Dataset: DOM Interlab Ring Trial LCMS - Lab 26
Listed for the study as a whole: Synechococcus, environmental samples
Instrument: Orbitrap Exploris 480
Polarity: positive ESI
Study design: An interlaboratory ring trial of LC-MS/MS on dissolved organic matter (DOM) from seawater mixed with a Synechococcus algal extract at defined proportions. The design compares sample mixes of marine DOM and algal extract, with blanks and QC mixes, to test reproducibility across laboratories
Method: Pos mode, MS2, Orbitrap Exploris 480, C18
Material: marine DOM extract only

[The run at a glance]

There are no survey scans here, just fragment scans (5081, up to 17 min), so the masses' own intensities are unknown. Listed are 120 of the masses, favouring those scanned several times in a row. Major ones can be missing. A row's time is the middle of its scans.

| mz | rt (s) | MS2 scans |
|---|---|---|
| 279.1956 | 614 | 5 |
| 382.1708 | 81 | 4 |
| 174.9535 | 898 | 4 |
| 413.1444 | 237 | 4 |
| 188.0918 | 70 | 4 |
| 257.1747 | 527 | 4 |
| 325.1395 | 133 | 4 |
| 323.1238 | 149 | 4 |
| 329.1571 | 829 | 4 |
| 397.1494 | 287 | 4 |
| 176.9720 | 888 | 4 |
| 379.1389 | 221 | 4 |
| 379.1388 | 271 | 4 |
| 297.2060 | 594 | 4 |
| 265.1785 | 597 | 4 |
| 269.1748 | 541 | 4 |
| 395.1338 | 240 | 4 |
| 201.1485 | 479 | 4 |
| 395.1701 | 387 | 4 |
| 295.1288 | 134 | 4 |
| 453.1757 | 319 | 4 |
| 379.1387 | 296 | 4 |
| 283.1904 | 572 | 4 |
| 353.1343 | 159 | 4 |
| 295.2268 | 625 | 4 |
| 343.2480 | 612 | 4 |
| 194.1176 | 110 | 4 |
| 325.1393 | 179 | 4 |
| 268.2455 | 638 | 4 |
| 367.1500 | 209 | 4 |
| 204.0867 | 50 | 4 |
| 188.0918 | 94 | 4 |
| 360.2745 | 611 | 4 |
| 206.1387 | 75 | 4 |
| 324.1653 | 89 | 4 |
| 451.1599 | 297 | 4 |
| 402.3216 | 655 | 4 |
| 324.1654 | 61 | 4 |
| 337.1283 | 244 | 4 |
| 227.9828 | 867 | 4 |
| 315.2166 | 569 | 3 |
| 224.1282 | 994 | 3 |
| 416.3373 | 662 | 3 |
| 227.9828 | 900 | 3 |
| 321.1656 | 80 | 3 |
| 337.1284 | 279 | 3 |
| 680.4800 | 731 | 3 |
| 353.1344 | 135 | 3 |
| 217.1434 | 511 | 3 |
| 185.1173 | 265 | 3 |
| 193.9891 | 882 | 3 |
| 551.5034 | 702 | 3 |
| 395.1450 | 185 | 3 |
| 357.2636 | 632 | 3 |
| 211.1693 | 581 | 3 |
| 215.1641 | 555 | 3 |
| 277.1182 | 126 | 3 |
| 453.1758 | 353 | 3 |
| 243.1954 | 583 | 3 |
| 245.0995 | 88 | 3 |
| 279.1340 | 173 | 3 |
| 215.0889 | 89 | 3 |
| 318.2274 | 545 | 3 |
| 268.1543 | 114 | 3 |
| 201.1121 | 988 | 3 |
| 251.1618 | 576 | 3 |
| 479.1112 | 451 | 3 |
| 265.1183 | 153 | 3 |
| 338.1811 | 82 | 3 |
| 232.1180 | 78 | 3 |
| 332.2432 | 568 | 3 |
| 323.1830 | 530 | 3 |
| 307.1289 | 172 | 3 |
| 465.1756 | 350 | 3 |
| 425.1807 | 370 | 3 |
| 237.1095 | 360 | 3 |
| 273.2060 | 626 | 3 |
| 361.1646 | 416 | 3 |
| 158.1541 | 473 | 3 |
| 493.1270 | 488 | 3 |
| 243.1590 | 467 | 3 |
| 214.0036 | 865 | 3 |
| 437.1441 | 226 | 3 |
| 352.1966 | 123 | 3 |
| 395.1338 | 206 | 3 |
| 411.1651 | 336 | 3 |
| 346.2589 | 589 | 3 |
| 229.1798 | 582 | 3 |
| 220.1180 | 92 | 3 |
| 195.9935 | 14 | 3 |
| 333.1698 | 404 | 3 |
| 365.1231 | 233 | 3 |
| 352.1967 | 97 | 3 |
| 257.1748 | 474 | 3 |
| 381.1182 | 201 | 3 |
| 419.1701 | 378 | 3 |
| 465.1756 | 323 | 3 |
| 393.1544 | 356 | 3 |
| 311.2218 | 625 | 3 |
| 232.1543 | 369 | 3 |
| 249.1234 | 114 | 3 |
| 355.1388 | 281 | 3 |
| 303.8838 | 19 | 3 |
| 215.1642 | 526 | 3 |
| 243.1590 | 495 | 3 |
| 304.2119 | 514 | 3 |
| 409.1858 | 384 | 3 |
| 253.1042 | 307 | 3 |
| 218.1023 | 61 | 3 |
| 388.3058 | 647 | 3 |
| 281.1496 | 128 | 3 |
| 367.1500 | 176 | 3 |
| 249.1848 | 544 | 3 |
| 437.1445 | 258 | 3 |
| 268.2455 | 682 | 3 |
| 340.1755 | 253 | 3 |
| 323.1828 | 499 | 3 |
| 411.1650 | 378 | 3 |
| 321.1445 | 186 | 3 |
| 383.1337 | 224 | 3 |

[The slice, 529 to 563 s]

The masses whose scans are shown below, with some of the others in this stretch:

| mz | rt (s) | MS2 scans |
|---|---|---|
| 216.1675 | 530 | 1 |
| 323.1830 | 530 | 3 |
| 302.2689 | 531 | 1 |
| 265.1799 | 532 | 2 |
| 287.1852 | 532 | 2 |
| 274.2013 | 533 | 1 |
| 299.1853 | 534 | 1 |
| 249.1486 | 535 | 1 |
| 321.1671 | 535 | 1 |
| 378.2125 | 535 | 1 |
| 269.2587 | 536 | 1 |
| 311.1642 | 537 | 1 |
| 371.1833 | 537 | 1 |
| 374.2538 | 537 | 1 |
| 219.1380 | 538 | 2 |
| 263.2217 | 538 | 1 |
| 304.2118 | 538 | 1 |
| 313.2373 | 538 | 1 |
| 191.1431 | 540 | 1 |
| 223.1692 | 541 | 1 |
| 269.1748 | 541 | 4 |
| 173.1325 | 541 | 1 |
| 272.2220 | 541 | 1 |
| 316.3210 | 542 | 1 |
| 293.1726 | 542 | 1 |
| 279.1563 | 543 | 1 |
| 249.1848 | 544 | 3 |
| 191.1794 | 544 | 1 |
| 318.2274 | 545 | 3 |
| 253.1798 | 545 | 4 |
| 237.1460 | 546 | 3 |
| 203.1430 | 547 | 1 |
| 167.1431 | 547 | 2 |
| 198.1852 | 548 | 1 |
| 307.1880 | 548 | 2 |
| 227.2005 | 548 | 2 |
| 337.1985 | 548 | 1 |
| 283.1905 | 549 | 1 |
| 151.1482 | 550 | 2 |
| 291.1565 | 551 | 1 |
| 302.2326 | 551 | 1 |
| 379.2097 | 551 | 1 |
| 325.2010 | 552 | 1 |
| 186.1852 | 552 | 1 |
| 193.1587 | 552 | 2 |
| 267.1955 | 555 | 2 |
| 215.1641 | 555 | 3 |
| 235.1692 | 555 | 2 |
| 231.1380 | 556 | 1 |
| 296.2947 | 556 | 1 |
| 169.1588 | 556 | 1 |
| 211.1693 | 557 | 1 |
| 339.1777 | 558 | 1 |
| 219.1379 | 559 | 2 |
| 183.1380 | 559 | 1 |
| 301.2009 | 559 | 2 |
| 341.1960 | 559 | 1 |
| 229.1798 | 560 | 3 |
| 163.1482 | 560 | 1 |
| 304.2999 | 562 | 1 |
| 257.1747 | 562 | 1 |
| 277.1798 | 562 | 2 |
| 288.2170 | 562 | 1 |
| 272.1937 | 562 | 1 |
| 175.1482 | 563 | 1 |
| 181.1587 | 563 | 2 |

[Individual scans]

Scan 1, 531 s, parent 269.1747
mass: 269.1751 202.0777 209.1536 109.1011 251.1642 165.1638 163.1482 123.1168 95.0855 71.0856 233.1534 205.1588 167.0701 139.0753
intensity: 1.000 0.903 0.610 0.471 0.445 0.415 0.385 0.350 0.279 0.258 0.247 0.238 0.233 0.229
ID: Composition C15H25O4+; not identified further. Confidence 1.00.
Fragment ions:
- 71.0856 C5H11+ (C10H14O4 lost)
- 95.0855 C7H11+ (C8H14O4 lost)
- 109.1011 C8H13+ (C7H12O4 lost)
- 123.1168 C9H15+ (C6H10O4 lost)
- 139.0753 C8H11O2+ (C7H14O2 lost)
- 163.1482 C12H19+ (C3H6O4 lost)
- 165.1638 C12H21+ (C3H4O4 lost)
- 167.0701 C9H11O3+ (C6H14O lost)
- 205.1588 C14H21O+ (CH2O2 + H2O lost)
- 209.1536 C13H21O2+ (C2H4O2 lost)
- 233.1534 C15H21O2+ (2 H2O lost)
- 251.1642 C15H23O3+ (H2O lost)
- 269.1751 precursor

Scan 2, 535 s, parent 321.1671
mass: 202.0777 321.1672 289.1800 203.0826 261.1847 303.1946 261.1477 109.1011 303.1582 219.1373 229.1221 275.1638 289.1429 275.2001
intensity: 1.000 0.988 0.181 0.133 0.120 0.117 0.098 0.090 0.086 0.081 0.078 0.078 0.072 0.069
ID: Composition C16H26NaO5+; not identified further. This ion alone may not settle the call.

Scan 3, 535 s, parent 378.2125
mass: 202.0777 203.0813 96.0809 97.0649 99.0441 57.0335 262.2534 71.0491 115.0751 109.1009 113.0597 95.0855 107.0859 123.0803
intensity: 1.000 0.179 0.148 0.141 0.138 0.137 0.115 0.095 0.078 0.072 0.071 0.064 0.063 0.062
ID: Ion formula probably C17H32NO8+. Confidence 0.59.
Candidates for C17H28O8 [M+NH4]+, with the chance of each:
- C(OCC(COCC1CO1)(COCC1CO1)COCC1CO1)C1CO1 0.18
- other 0.82
Fragment ions:
- 57.0335 C3H5O+
- 71.0491 C4H7O+
- 95.0855 C7H11+
- 97.0649 C6H9O+
- 99.0441 C5H7O2+
- 107.0859 C8H11+
- 109.1009 C8H13+
- 113.0597 C6H9O2+
- 115.0751 C6H11O2+

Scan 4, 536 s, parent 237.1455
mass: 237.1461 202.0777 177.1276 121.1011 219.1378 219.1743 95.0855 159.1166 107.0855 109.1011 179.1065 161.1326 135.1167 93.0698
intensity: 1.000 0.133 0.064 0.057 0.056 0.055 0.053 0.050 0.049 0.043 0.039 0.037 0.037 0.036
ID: Ion formula probably C12H22NaO3+. The call may need more than this one scan. Confidence 0.77.
Fragment ions:
- 93.0698 C7H9+
- 95.0855 C7H11+ (C5H11NaO3 lost)
- 107.0855 C8H11+
- 109.1011 C8H13+ (C4H9NaO3 lost)
- 121.1011 C9H13+
- 135.1167 C10H15+
- 159.1166 C12H15+
- 161.1326 C12H17+
- 177.1276 C12H17O+
- 237.1461 precursor

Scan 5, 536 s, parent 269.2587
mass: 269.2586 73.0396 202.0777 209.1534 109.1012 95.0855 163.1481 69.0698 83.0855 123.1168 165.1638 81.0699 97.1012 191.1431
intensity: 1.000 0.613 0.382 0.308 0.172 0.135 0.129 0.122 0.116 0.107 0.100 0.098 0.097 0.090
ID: Ion formula probably C16H33N2O+. Confidence 0.55.
Fragment ions:
- 69.0698 C5H9+
- 73.0396 C2H5N2O+ (C14H28 lost)
- 81.0699 C6H9+ (C10H24N2O lost)
- 83.0855 C6H11+ (C10H22N2O lost)
- 95.0855 C7H11+ (C9H22N2O lost)
- 97.1012 C7H13+ (C9H20N2O lost)
- 109.1012 C8H13+ (C8H20N2O lost)
- 123.1168 C9H15+ (C7H18N2O lost)
- 165.1638 C12H21+ (C4H12N2O lost)
- 269.2586 precursor

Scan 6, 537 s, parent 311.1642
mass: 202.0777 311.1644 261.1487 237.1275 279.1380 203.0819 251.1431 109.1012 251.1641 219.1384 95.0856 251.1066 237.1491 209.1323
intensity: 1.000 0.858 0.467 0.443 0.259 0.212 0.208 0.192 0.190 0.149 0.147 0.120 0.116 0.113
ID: Ion formula probably C20H23O3+. Confidence 0.72.
Fragment ions:
- 95.0856 C7H11+
- 109.1012 C8H13+
- 209.1323 C16H17+ (C4H6O3 lost)
- 219.1384 C14H19O2+ (C6H4O lost)
- 237.1275 C17H17O+ (C3H6O2 lost)
- 251.1066 C17H15O2+ (C3H8O lost)
- 251.1431 C18H19O+ (C2H4O2 lost)
- 261.1487 C16H21O3+ (C4H2 lost)
- 279.1380 C19H19O2+ (CH4O lost)
- 311.1644 precursor

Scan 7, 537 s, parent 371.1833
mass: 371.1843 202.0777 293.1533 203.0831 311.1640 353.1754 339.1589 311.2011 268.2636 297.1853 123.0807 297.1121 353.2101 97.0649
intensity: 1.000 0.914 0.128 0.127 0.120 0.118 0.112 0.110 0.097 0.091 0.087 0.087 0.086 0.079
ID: Ion formula probably C20H28NaO5+. The call may need more than this one scan. Confidence 0.52.
Fragment ions:
- 97.0649 C6H9O+
- 293.1533 C20H21O2+
- 297.1853 C20H25O2+
- 311.1640 C20H23O3+
- 371.1843 precursor

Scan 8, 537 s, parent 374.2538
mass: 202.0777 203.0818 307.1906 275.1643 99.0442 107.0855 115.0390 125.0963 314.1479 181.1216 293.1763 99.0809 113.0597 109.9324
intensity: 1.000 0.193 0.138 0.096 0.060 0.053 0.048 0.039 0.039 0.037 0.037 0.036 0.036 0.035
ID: Low-mass fragments fit 107.0855 C8H11+, 99.0442 C5H7O2+. Formula: undetermined. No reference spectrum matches.

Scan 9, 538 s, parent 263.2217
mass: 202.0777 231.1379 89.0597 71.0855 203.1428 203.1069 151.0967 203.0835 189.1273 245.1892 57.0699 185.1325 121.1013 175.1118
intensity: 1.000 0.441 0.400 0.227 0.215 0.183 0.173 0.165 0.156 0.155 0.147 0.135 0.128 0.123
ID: Low-mass fragments fit 151.0967 C6H15O4+, 89.0597 C4H9O2+, 71.0855 C5H11+, 57.0699 C4H9+. Formula: undetermined. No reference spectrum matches.

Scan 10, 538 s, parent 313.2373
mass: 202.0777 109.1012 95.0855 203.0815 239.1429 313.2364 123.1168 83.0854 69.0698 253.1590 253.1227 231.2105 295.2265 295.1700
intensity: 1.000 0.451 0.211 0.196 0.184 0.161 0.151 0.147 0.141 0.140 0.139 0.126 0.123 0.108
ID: C18H33O4+; most likely C18H32O4 as [M+H]+. No structure assigned.

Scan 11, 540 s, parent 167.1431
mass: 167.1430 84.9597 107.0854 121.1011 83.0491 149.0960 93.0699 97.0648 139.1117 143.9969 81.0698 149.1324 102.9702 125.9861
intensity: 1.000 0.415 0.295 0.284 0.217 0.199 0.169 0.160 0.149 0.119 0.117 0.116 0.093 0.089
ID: Composition C11H19O+; not identified further. Confidence 1.00.
Fragment ions:
- 81.0698 C6H9+ (C5H10O lost)
- 83.0491 C5H7O+ (C6H12 lost)
- 93.0699 C7H9+ (C4H10O lost)
- 97.0648 C6H9O+ (C5H10 lost)
- 107.0854 C8H11+ (C3H8O lost)
- 121.1011 C9H13+ (C2H6O lost)
- 139.1117 C9H15O+ (C2H4 lost)
- 149.1324 C11H17+ (H2O lost)
- 167.1430 precursor

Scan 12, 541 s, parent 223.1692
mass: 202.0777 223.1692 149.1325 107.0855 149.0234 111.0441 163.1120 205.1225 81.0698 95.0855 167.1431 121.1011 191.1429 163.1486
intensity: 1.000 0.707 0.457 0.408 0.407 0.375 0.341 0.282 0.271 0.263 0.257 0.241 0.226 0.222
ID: C14H23O2+; most likely C14H22O2 as [M+H]+. No structure assigned. Confidence 0.92.
Fragment ions:
- 81.0698 C6H9+ (C8H14O2 lost)
- 95.0855 C7H11+ (C7H12O2 lost)
- 107.0855 C8H11+ (C6H12O2 lost)
- 111.0441 C6H7O2+ (C8H16 lost)
- 121.1011 C9H13+ (C5H10O2 lost)
- 149.1325 C11H17+ (C3H6O2 lost)
- 163.1120 C11H15O+ (C3H8O lost)
- 163.1486 C12H19+ (C2H4O2 lost)
- 167.1431 C11H19O+ (C3H4O lost)
- 191.1429 C13H19O+ (CH4O lost)
- 223.1692 precursor

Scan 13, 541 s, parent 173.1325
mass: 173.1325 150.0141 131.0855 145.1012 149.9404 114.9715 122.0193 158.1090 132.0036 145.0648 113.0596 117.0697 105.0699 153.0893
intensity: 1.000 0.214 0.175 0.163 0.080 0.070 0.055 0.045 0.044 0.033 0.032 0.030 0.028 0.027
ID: Composition C13H17+; not identified further.

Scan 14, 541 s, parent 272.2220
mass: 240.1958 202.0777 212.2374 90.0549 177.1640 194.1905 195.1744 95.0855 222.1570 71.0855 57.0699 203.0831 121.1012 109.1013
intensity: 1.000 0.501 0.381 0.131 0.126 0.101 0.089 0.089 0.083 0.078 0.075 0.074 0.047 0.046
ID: C15H30NO3+; most likely C15H29NO3 as [M+H]+. No structure assigned. Confidence 0.86.
Fragment ions:
- 57.0699 C4H9+
- 71.0855 C5H11+
- 90.0549 C3H8NO2+ (C12H22O lost)
- 95.0855 C7H11+ (C8H19NO3 lost)
- 109.1013 C8H13+ (C7H17NO3 lost)
- 121.1012 C9H13+
- 177.1640 C13H21+
- 194.1905 C13H24N+ (C2H6O3 lost)
- 195.1744 C13H23O+ (C2H7NO2 lost)
- 240.1958 C14H26NO2+ (CH4O lost)

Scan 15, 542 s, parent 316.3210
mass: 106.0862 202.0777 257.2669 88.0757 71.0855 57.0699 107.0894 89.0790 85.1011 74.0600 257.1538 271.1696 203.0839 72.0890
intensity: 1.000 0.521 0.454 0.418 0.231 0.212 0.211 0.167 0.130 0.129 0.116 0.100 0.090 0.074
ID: Composition C19H42NO2+; not identified further. Confidence 0.92.
Candidates, with the chance of each:
- Methyl stearate, CCCCCCCCCCCCCCCCCC(=O)OC as [M+NH4]+ 0.23
- 2-[2-hydroxyethyl(pentadecyl)amino]ethanol, CCCCCCCCCCCCCCCN(CCO)CCO as [M+H]+ 0.22
- FA 19:0, CCCCCCCCCCCCCCCCCCC(=O)O as [M+NH4]+ 0.19
- other 0.36
Fragment ions:
- 57.0699 C4H9+
- 71.0855 C5H11+
- 74.0600 C3H8NO+
- 85.1011 C6H13+
- 88.0757 C4H10NO+
- 106.0862 C4H12NO2+

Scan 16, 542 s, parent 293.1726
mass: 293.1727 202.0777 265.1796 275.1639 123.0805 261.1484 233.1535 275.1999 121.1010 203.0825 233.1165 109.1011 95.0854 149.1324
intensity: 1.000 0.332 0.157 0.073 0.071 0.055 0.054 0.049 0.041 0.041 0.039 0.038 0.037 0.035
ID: Composition C15H26NaO4+; not identified further. This ion alone may not settle the call.

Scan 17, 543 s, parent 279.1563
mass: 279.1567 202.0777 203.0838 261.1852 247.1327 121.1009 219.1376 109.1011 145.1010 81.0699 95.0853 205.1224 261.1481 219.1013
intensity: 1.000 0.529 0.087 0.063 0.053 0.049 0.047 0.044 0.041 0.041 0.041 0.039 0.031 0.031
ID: Composition C14H24NaO4+; not identified further. This ion alone may not settle the call.

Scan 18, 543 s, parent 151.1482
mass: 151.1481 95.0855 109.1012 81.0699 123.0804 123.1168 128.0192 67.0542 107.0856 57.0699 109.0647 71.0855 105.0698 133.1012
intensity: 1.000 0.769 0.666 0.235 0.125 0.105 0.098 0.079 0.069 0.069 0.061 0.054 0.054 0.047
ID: Composition C11H19+; not identified further. Confidence 1.00.
Fragment ions:
- 57.0699 C4H9+ (C7H10 lost)
- 67.0542 C5H7+ (C6H12 lost)
- 71.0855 C5H11+ (C6H8 lost)
- 81.0699 C6H9+ (C5H10 lost)
- 95.0855 C7H11+ (C4H8 lost)
- 107.0856 C8H11+ (C3H8 lost)
- 109.1012 C8H13+ (C3H6 lost)
- 123.1168 C9H15+ (C2H4 lost)
- 151.1481 precursor

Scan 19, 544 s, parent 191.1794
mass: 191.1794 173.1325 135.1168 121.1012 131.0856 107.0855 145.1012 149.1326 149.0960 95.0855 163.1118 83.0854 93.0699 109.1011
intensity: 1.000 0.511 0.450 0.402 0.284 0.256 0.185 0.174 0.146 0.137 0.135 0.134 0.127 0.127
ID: Composition C14H23+; not identified further. Confidence 0.98.
Fragment ions:
- 83.0854 C6H11+ (C8H12 lost)
- 93.0699 C7H9+ (C7H14 lost)
- 95.0855 C7H11+ (C7H12 lost)
- 107.0855 C8H11+ (C6H12 lost)
- 109.1011 C8H13+ (C6H10 lost)
- 121.1012 C9H13+ (C5H10 lost)
- 135.1168 C10H15+ (C4H8 lost)
- 149.1326 C11H17+ (C3H6 lost)
- 191.1794 precursor

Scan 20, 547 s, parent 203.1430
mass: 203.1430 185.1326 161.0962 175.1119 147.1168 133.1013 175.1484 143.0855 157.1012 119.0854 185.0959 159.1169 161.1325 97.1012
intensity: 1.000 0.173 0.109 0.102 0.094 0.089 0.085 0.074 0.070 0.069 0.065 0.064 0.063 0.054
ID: Composition C14H19O+; not identified further. Confidence 1.00.
Fragment ions:
- 97.1012 C7H13+ (C7H6O lost)
- 119.0854 C9H11+ (C5H8O lost)
- 133.1013 C10H13+ (C4H6O lost)
- 143.0855 C11H11+ (C3H8O lost)
- 147.1168 C11H15+ (C3H4O lost)
- 157.1012 C12H13+ (C2H6O lost)
- 159.1169 C12H15+ (C2H4O lost)
- 161.0962 C11H13O+ (C3H6 lost)
- 161.1325 C12H17+ (C2H2O lost)
- 175.1119 C12H15O+ (C2H4 lost)
- 175.1484 C13H19+ (CO lost)
- 185.1326 C14H17+ (H2O lost)
- 203.1430 precursor

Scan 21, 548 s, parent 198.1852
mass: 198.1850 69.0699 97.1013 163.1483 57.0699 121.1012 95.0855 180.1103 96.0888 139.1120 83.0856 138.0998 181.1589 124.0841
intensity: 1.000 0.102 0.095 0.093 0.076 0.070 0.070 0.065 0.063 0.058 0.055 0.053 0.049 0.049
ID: Composition C12H24NO+; not identified further. Confidence 0.97.
Fragment ions:
- 57.0699 C4H9+ (C8H15NO lost)
- 69.0699 C5H9+ (C7H15NO lost)
- 83.0856 C6H11+ (C6H13NO lost)
- 95.0855 C7H11+ (C5H13NO lost)
- 97.1013 C7H13+ (C5H11NO lost)
- 121.1012 C9H13+
- 139.1120 C9H15O+ (C3H9N lost)
- 163.1483 C12H19+ (H2O + NH3 lost)
- 181.1589 C12H21O+ (NH3 lost)
- 198.1850 precursor

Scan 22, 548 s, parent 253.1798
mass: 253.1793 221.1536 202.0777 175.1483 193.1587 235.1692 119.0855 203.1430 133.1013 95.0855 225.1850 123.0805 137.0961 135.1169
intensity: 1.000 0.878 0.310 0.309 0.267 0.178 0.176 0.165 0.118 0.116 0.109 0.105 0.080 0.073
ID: Composition C15H25O3+; not identified further. Confidence 1.00.
Fragment ions:
- 95.0855 C7H11+ (C8H14O3 lost)
- 119.0855 C9H11+ (C6H14O3 lost)
- 133.1013 C10H13+ (C5H12O3 lost)
- 135.1169 C10H15+ (C5H10O3 lost)
- 137.0961 C9H13O+ (C6H12O2 lost)
- 175.1483 C13H19+ (C2H6O3 lost)
- 193.1587 C13H21O+ (C2H4O2 lost)
- 203.1430 C14H19O+
- 221.1536 C14H21O2+ (CH4O lost)
- 225.1850 C14H25O2+ (CO lost)
- 235.1692 C15H23O2+ (H2O lost)
- 253.1793 precursor

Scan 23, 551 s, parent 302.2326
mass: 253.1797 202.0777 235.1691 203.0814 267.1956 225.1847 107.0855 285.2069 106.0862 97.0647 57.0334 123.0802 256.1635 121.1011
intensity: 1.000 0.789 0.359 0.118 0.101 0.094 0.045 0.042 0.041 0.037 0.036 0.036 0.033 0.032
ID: C16H32NO4+; most likely C16H28O4 as [M+NH4]+. No structure assigned. Confidence 0.97.
Fragment ions:
- 107.0855 C8H11+
- 225.1847 C14H25O2+ (C2H7NO2 lost)
- 235.1691 C15H23O2+
- 253.1797 C15H25O3+
- 267.1956 C16H27O3+ (H2O + NH3 lost)
- 285.2069 C16H29O4+ (NH3 lost)

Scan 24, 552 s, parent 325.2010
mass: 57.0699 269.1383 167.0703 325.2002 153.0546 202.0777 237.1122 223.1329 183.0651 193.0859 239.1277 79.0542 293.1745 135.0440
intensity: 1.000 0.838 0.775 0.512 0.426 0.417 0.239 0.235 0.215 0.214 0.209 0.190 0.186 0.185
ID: Composition C18H29O5+; not identified further. Confidence 0.99.
Fragment ions:
- 57.0699 C4H9+
- 79.0542 C6H7+
- 135.0440 C8H7O2+ (C10H22O3 lost)
- 153.0546 C8H9O3+ (C10H20O2 lost)
- 167.0703 C9H11O3+ (C9H18O2 lost)
- 183.0651 C9H11O4+ (C9H18O lost)
- 193.0859 C11H13O3+ (C7H16O2 lost)
- 223.1329 C13H19O3+ (C5H10O2 lost)
- 237.1122 C13H17O4+ (C5H12O lost)
- 239.1277 C13H19O4+ (C5H10O lost)
- 269.1383 C14H21O5+ (C4H8 lost)
- 293.1745 C17H25O4+ (CH4O lost)
- 325.2002 precursor

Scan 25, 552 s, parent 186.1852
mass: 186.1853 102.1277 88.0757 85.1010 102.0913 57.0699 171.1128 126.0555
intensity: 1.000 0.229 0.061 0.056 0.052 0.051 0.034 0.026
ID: C11H24NO+; most likely C11H23NO as [M+H]+. No structure assigned. Confidence 0.92.
Fragment ions:
- 57.0699 C4H9+ (C7H15NO lost)
- 85.1010 C6H13+ (C5H11NO lost)
- 88.0757 C4H10NO+ (C7H14 lost)
- 102.0913 C5H12NO+ (C6H12 lost)
- 102.1277 C6H16N+ (C5H8O lost)
- 186.1853 precursor

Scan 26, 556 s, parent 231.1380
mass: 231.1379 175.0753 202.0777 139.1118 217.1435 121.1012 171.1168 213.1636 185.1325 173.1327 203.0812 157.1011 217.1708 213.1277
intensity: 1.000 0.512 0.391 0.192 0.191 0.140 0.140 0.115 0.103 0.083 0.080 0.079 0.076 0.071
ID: Composition C15H19O2+; not identified further. Confidence 1.00.
Fragment ions:
- 121.1012 C9H13+ (C6H6O2 lost)
- 139.1118 C9H15O+ (C6H4O lost)
- 157.1011 C12H13+ (C3H6O2 lost)
- 171.1168 C13H15+ (C2H4O2 lost)
- 173.1327 C13H17+ (C2H2O2 lost)
- 175.0753 C11H11O2+ (C4H8 lost)
- 185.1325 C14H17+ (CH2O2 lost)
- 213.1277 C15H17O+ (H2O lost)
- 231.1379 precursor

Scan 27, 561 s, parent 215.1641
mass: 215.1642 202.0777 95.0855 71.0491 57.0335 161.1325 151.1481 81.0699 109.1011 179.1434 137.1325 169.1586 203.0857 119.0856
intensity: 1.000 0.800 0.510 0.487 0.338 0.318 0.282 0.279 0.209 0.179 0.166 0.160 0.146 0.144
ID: C12H23O3+; most likely C12H22O3 as [M+H]+. No structure assigned. Confidence 0.94.
Candidates for C12H22O3 [M+H]+, with the chance of each:
- 10-oxododecanoic acid, CCC(=O)CCCCCCCCC(=O)O 0.11
- other 0.89
Fragment ions:
- 57.0335 C3H5O+ (C9H18O2 lost)
- 71.0491 C4H7O+ (C8H16O2 lost)
- 81.0699 C6H9+ (C6H14O3 lost)
- 95.0855 C7H11+ (C5H12O3 lost)
- 109.1011 C8H13+ (C4H10O3 lost)
- 119.0856 C9H11+
- 137.1325 C10H17+ (C2H6O3 lost)
- 151.1481 C11H19+ (CH2O2 + H2O lost)
- 161.1325 C12H17+ (3 H2O lost)
- 169.1586 C11H21O+ (CH2O2 lost)
- 179.1434 C12H19O+ (2 H2O lost)
- 215.1642 precursor

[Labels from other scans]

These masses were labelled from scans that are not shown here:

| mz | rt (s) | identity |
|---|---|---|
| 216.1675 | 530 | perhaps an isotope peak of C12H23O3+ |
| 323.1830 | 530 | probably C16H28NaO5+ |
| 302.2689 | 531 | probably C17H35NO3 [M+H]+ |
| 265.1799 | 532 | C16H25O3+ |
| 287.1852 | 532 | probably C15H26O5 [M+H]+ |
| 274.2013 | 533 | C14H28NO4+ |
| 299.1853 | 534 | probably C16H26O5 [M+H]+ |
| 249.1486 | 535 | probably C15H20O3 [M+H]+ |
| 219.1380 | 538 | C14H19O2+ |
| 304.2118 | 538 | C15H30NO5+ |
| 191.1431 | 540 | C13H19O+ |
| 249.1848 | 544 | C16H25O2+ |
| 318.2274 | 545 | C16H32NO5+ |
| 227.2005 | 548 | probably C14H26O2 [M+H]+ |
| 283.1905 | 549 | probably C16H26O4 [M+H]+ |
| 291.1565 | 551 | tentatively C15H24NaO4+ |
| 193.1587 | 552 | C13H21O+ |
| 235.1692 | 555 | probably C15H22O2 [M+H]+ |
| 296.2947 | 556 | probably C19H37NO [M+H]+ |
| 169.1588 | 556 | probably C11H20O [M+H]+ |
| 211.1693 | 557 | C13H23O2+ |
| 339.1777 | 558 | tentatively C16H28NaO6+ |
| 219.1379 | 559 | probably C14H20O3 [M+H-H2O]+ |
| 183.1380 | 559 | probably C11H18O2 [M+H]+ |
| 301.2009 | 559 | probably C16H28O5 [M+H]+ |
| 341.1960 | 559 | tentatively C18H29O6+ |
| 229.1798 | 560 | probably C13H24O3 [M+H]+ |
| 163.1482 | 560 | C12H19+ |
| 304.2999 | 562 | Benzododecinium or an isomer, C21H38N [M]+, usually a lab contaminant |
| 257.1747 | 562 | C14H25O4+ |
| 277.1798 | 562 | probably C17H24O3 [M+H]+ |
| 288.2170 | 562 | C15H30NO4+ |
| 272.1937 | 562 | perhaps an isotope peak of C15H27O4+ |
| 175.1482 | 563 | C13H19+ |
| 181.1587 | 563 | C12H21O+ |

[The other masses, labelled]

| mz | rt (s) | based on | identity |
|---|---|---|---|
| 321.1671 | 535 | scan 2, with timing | probably [M+Na]+ of the molecule that gives 299.1853 (C16H26O5) |
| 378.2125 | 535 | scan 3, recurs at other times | tentatively C17H32NO8+ (perhaps background, or a peak's tail) |
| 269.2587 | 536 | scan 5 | tentatively C16H33N2O+ |
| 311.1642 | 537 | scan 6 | tentatively C20H23O3+ |
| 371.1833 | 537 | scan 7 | tentatively C20H28NaO5+ |
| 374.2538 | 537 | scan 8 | unknown |
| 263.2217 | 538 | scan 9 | unknown |
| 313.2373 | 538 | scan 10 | probably C18H32O4 [M+H]+ |
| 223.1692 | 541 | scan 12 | probably C14H22O2 [M+H]+ |
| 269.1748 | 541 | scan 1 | C15H25O4+ |
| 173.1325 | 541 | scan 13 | probably C13H17+ |
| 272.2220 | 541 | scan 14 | probably C15H29NO3 [M+H]+ |
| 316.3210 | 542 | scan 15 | C19H42NO2+ |
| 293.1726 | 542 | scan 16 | probably C15H26NaO4+ |
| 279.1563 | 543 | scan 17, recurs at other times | probably C14H24NaO4+ (perhaps background, or a peak's tail) |
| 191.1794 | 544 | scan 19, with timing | probably [M+H-2H2O]+ of the molecule that gives 227.2005 (C14H26O2) |
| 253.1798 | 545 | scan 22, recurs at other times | C15H25O3+ (perhaps background, or a peak's tail) |
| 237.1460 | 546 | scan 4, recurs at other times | tentatively C12H22NaO3+ (perhaps background, or a peak's tail) |
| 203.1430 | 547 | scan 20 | C14H19O+ |
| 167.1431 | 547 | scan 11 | C11H19O+ |
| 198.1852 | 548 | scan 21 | C12H24NO+ |
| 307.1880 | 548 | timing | probably [M+Na]+ of the molecule that gives 302.2326 (C16H28O4) |
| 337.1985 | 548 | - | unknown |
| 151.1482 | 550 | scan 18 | C11H19+ |
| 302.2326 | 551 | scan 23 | probably C16H28O4 [M+NH4]+ |
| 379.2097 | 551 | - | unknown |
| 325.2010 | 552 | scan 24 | C18H29O5+ |
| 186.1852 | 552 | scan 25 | probably C11H23NO [M+H]+ |
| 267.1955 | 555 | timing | probably [M+H-H2O]+ of the molecule that gives 302.2326 (C16H28O4) |
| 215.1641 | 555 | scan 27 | probably C12H22O3 [M+H]+ |
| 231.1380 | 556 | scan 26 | C15H19O2+ |

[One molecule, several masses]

- At 534 s, 2 masses probably come from one molecule, C16H26O5: 299.1853 [M+H]+ and 321.1671 [M+Na]+.
- At 548 s, 2 masses probably come from one molecule, C14H26O2: 227.2005 [M+H]+ and 191.1794 [M+H-2H2O]+.
- At 551 s, 3 masses probably come from one molecule, C16H28O4: 302.2326 [M+NH4]+, 307.1880 [M+Na]+ and 267.1955 [M+H-H2O]+.